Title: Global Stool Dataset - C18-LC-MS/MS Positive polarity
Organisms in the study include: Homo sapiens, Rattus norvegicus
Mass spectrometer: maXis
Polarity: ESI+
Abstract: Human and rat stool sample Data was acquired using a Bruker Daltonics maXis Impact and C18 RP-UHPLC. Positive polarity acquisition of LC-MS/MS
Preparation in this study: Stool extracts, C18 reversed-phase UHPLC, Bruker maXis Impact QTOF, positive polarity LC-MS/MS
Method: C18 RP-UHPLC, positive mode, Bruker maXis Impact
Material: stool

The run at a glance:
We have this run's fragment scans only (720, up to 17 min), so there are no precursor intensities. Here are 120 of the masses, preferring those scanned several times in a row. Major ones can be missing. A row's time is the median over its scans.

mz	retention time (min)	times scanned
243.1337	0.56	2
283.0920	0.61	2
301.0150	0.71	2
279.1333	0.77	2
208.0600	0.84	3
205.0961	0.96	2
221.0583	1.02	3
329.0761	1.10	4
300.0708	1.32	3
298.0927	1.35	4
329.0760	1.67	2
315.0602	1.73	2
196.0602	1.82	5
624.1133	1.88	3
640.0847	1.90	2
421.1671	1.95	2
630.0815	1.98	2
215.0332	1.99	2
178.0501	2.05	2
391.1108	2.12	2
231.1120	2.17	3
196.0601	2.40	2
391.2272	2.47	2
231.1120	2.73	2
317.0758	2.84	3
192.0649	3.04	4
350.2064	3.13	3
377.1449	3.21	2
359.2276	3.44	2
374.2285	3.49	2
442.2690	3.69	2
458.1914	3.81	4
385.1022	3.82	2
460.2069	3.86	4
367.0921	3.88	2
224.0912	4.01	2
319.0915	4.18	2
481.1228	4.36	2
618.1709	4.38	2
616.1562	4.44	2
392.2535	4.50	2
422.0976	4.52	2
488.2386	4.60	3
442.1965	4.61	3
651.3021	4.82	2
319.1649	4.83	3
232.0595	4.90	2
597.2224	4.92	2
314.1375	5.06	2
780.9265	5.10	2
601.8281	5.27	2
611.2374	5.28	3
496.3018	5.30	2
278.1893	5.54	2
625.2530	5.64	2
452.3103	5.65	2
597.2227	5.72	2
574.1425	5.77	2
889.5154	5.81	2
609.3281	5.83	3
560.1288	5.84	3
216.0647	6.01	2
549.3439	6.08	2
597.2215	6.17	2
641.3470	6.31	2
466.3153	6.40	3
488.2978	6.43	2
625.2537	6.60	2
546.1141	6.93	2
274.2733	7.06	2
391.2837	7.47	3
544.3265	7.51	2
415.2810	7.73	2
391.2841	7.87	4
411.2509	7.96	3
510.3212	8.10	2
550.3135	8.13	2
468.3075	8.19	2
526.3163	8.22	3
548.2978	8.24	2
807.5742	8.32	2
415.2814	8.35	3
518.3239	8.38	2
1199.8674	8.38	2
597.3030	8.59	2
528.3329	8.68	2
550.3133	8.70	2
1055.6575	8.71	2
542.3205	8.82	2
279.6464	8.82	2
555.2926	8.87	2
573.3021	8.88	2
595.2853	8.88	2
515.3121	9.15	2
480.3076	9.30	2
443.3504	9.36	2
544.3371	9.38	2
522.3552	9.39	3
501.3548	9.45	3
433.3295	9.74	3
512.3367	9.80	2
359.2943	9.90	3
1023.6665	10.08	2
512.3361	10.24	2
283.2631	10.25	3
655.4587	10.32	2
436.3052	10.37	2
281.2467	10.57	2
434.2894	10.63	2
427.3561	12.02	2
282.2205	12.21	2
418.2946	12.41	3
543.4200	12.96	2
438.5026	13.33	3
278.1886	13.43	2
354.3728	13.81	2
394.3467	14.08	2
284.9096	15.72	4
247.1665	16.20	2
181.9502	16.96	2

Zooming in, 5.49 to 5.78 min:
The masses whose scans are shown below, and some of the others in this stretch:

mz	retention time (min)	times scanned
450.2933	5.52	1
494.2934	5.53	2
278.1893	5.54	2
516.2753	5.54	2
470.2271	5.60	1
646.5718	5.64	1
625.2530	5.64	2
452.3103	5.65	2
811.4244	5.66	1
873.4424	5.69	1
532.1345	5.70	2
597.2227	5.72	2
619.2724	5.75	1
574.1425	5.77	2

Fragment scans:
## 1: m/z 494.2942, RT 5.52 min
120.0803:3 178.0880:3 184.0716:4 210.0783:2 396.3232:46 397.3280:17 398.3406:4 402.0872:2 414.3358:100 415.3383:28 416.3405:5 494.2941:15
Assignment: Ion C27H44NO5S+, likely [M+H]+ of C27H43NO5S; structure open. Estimated probability 0.79.
Peak formulas, by exact mass:
396.3232 C27H42NO+
398.3406 C27H44NO+
414.3358 C27H44NO2+
494.2941 C27H44NO5S+ precursor

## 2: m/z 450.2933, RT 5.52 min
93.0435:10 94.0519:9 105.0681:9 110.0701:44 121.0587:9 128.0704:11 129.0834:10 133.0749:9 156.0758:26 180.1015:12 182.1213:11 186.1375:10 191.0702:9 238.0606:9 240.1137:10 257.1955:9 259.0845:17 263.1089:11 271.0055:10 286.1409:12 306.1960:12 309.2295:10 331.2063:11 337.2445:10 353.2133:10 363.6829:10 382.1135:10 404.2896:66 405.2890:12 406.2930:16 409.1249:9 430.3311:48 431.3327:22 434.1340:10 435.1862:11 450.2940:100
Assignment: Fragments with one fitting formula: 133.0749 C8H9N2+, 110.0701 C5H8N3+. Often a marker: 110.0701 (histidine immonium); isomers are possible. No formula scored well. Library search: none.

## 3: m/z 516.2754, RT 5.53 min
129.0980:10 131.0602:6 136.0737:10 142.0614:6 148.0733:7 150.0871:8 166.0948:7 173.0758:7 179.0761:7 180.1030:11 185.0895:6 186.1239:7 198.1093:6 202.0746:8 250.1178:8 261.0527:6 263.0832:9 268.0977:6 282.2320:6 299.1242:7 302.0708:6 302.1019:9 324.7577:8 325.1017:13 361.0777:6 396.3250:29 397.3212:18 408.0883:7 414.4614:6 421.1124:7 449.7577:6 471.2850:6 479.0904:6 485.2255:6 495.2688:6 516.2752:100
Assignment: Appears at about the same time as scan 1, and together they fit one molecule, C27H43NO5S, as [M+H]+ there and [M+Na]+ here. The ion is then C27H43NNaO5S+.

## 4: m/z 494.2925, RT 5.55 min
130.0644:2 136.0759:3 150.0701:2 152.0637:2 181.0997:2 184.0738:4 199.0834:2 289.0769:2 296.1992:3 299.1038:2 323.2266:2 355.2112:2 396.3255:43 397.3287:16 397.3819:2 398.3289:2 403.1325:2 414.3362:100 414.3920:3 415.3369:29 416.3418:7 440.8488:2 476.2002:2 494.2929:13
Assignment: Ion C27H44NO5S+, likely [M+H]+ of C27H43NO5S; structure open. Estimated probability 0.78.
Peak formulas, by exact mass:
396.3255 C27H42NO+
414.3362 C27H44NO2+
494.2929 C27H44NO5S+ precursor

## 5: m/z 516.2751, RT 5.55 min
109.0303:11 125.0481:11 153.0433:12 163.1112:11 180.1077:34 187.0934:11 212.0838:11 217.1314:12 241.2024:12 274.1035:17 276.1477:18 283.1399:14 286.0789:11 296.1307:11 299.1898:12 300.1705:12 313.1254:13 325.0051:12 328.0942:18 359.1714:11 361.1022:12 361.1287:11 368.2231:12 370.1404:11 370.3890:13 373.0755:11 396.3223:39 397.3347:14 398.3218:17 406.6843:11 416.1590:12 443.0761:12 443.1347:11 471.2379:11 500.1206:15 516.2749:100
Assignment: Elutes with scan 1, and together they fit one molecule, C27H43NO5S, as [M+H]+ there and [M+Na]+ here. That would make the ion C27H43NNaO5S+.
Peak formulas, by exact mass:
109.0303 C3H9O2S+
163.1112 C11H15O+
187.0934 C7H16NaO4+
274.1035 C13H17NNaO4+
283.1399 C14H21NO5+•
286.0789 C14H15NaO5+•
296.1307 C15H22NO3S+
313.1254 C16H20NNaO4+•
328.0942 C16H19NNaO3S+
361.1287 C17H24NNaO4S+•
396.3223 C25H43NNaO+
416.1590 C21H29NaO5S+•
471.2379 C25H38NNaO4S+•
516.2749 C27H43NNaO5S+ precursor

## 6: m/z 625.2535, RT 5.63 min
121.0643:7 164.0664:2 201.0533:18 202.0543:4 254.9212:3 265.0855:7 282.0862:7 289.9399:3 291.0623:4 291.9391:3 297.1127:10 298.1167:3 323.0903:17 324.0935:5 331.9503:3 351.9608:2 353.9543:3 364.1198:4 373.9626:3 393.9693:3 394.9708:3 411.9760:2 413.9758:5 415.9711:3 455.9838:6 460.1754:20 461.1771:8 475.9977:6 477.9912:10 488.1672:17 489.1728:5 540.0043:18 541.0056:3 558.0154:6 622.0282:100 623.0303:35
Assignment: Ion C36H37N2O8+, likely [M+H]+ of C36H36N2O8; structure open. Much of the strong signal is not assigned to this ion.

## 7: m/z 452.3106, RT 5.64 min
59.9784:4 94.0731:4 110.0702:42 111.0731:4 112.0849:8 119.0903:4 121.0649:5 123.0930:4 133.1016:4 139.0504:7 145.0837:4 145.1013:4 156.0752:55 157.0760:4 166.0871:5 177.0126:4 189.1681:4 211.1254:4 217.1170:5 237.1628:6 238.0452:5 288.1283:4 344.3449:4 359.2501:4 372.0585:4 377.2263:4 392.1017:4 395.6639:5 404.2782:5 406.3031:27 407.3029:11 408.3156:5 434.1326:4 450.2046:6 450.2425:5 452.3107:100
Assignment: Tentative composition C24H42N3O5+. Estimated probability 0.63.
Peak formulas, by exact mass:
110.0702 C5H8N3+
121.0649 C8H9O+
133.1016 C10H13+
139.0504 C6H7N2O2+
145.1013 C11H13+
156.0752 C6H10N3O2+
217.1170 C9H17N2O4+
237.1628 C18H21+
359.2501 C18H35N2O5+
406.3031 C23H40N3O3+
452.3107 C24H42N3O5+ precursor
Ranked candidates for C24H41N3O5 [M+H]+:
12% O=C(O)CCCCCCCCCCCCCCCCC(=O)NC(Cc1cnc[nH]1)C(=O)O (in silico)
88% not listed

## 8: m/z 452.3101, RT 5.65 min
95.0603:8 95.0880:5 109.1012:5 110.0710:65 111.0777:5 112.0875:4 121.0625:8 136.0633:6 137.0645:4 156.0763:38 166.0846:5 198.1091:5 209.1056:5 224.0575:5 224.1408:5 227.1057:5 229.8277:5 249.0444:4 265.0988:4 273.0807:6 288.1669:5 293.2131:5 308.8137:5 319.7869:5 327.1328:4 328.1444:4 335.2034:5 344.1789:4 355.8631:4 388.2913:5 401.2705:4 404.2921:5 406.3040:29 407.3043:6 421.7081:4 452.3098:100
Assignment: Ion C24H42N3O5+, likely [M+H]+ of C24H41N3O5; structure open. A better scan would help confirm this. Estimated probability 0.74.
Peak formulas, by exact mass:
95.0603 C5H7N2+
109.1012 C8H13+
110.0710 C5H8N3+
121.0625 C6H7N3+•
156.0763 C6H10N3O2+
166.0846 C9H12NO2+
209.1056 C14H13N2+
227.1057 C15H15O2+
406.3040 C23H40N3O3+
452.3098 C24H42N3O5+ precursor

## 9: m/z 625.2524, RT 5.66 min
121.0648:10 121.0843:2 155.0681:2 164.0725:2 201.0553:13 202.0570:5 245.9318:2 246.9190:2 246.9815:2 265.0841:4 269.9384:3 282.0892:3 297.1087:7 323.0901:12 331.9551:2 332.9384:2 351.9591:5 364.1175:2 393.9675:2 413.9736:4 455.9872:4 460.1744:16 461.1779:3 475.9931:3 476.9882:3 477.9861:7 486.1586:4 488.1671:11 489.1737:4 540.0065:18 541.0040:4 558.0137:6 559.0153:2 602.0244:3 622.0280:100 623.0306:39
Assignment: Ion C36H37N2O8+, likely [M+H]+ of C36H36N2O8; structure open. Much of the strong signal is not assigned to this ion.

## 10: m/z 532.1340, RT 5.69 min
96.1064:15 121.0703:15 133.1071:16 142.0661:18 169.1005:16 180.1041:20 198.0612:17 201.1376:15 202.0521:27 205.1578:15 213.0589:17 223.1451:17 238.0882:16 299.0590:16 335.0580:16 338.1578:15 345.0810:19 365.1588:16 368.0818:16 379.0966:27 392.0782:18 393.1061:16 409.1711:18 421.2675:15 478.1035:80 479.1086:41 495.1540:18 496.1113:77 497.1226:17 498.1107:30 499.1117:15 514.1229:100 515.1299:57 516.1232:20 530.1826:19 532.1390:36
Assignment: Tentative composition C27H22N3O9+. Estimated probability 0.52.
Peak formulas, by exact mass:
169.1005 C13H13+
379.0966 C25H15O4+
393.1061 C21H17N2O6+
478.1035 C27H16N3O6+
479.1086 C24H19N2O9+
496.1113 C27H18N3O7+
497.1226 C27H19N3O7+•
514.1229 C27H20N3O8+
515.1299 C27H21N3O8+•
532.1390 C27H22N3O9+ precursor

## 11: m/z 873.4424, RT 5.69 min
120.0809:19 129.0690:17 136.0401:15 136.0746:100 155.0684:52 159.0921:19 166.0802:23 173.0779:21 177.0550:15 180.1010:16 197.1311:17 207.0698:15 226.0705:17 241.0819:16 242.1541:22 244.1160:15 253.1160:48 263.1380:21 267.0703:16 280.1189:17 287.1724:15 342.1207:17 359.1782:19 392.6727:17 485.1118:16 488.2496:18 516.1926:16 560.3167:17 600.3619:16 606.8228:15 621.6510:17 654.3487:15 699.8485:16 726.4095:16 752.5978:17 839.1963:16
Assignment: Fragments with one fitting formula: 129.0690 C10H9+, 120.0809 C8H10N+. Often a marker: 120.0809 (phenylalanine immonium); isomers are possible. No formula scored well. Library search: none.

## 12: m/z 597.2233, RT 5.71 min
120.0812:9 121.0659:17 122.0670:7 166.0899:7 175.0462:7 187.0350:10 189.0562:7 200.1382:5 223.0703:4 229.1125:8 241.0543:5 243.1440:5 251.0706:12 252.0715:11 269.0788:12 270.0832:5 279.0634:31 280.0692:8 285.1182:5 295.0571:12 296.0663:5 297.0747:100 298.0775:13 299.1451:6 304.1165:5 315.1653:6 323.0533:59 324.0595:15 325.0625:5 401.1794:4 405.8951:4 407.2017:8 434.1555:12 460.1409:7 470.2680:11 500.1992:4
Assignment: Tentatively O=C(C=Cc1cc(O)c2c(c1)C(C(=O)NCCc1ccc(O)cc1)C(c1ccc(O)c(O)c1)O2)NCCc1ccc(O)cc1 or a related isomer (C34H32N2O8, [M+H]+). Estimated probability 0.52.
Peak formulas, by exact mass:
120.0812 C8H10N+
187.0350 C6H7N2O5+
223.0703 C10H11N2O4+
251.0706 C16H11O3+
252.0715 C8H14NO8+
269.0788 C16H13O4+
279.0634 C17H11O4+
295.0571 C17H11O5+
297.0747 C17H13O5+
304.1165 C16H18NO5+
323.0533 C18H11O6+
407.2017 C29H27O2+
434.1555 C25H24NO6+
Ranked candidates for C34H32N2O8 [M+H]+:
40% O=C(C=Cc1cc(O)c2c(c1)C(C(=O)NCCc1ccc(O)cc1)C(c1ccc(O)c(O)c1)O2)NCCc1ccc(O)cc1
60% not listed

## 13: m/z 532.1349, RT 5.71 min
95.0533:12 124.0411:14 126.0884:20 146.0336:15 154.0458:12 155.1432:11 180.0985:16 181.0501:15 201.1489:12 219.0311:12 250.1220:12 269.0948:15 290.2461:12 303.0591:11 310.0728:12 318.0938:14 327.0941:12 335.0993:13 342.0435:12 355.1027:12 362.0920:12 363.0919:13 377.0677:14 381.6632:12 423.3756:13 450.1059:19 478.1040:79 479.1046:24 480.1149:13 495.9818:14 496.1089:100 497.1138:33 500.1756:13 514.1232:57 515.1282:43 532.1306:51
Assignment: Precursor loses H2O to 514.1232, 3 H2O to 478.1040. Fragments with one fitting formula: 155.1432 C10H19O+. No formula scored well. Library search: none.

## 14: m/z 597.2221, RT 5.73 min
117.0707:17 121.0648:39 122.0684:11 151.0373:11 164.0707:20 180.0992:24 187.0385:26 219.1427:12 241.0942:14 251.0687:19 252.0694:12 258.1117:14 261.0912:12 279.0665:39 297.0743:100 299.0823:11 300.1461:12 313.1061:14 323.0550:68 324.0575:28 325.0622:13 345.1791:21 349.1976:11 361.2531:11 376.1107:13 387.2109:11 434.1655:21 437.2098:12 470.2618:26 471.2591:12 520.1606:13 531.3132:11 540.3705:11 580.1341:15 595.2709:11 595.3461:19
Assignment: Tentative composition C34H33N2O8+. Estimated probability 0.80.
Peak formulas, by exact mass:
121.0648 C8H9O+
151.0373 C8H7O3+
164.0707 C9H10NO2+
187.0385 C11H7O3+
241.0942 C11H15NO5+•
251.0687 C16H11O3+
252.0694 C8H14NO8+
258.1117 C15H16NO3+
261.0912 C18H13O2+
297.0743 C17H13O5+
300.1461 C17H20N2O3+•
313.1061 C18H17O5+
323.0550 C18H11O6+
345.1791 C19H25N2O4+
387.2109 C30H27+
437.2098 C30H29O3+
520.1606 C31H24N2O6+•
Ranked candidates for C34H32N2O8 [M+H]+:
21% Cannabisin B, O=C(NCCc1ccc(O)cc1)C1=Cc2cc(O)c(O)cc2C(c2ccc(O)c(O)c2)C1C(=O)NCCc1ccc(O)cc1
9% O=C(C=Cc1cc(O)c2c(c1)C(C(=O)NCCc1ccc(O)cc1)C(c1ccc(O)c(O)c1)O2)NCCc1ccc(O)cc1
7% O=C(C=C1c2cc(O)c(O)cc2C(c2ccc(O)c(O)c2)C1C(=O)NCCc1ccc(O)cc1)NCCc1ccc(O)cc1
63% not listed

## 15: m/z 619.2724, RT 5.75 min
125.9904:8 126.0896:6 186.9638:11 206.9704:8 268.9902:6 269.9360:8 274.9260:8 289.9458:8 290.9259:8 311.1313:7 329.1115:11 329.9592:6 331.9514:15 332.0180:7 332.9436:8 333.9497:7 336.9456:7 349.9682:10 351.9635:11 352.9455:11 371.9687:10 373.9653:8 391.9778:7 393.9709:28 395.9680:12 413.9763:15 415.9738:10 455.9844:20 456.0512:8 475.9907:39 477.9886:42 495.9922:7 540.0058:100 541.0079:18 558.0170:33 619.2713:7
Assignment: Tentative composition C33H39N4O8+. A better scan would help confirm this. Much of the strong signal is not assigned to this ion.

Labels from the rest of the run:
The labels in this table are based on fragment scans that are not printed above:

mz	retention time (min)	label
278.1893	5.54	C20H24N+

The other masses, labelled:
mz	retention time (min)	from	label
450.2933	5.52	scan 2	unassigned
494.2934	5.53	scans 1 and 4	probably C27H43NO5S [M+H]+
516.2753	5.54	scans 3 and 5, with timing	probably [M+Na]+ of the molecule that gives 494.2934 (C27H43NO5S)
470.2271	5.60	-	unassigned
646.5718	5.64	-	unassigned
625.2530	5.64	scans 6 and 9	probably C36H36N2O8 [M+H]+ (the spectrum may be mixed)
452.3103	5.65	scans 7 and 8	probably C24H41N3O5 [M+H]+
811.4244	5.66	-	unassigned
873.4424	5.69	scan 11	unassigned
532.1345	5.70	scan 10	tentatively C27H22N3O9+
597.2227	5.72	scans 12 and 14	tentatively O=C(C=Cc1cc(O)c2c(c1)C(C(=O)NCCc1ccc(O)cc1)C(c1ccc(O)c(O)c1)O2)NCCc1ccc(O)cc1 or an isomer, C34H32N2O8 [M+H]+
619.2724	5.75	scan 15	tentatively C33H39N4O8+ (the spectrum may be mixed)
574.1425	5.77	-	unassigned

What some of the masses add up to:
- At 5.53 min, 2 masses probably come from one molecule, C27H43NO5S: 494.2934 [M+H]+ and 516.2753 [M+Na]+.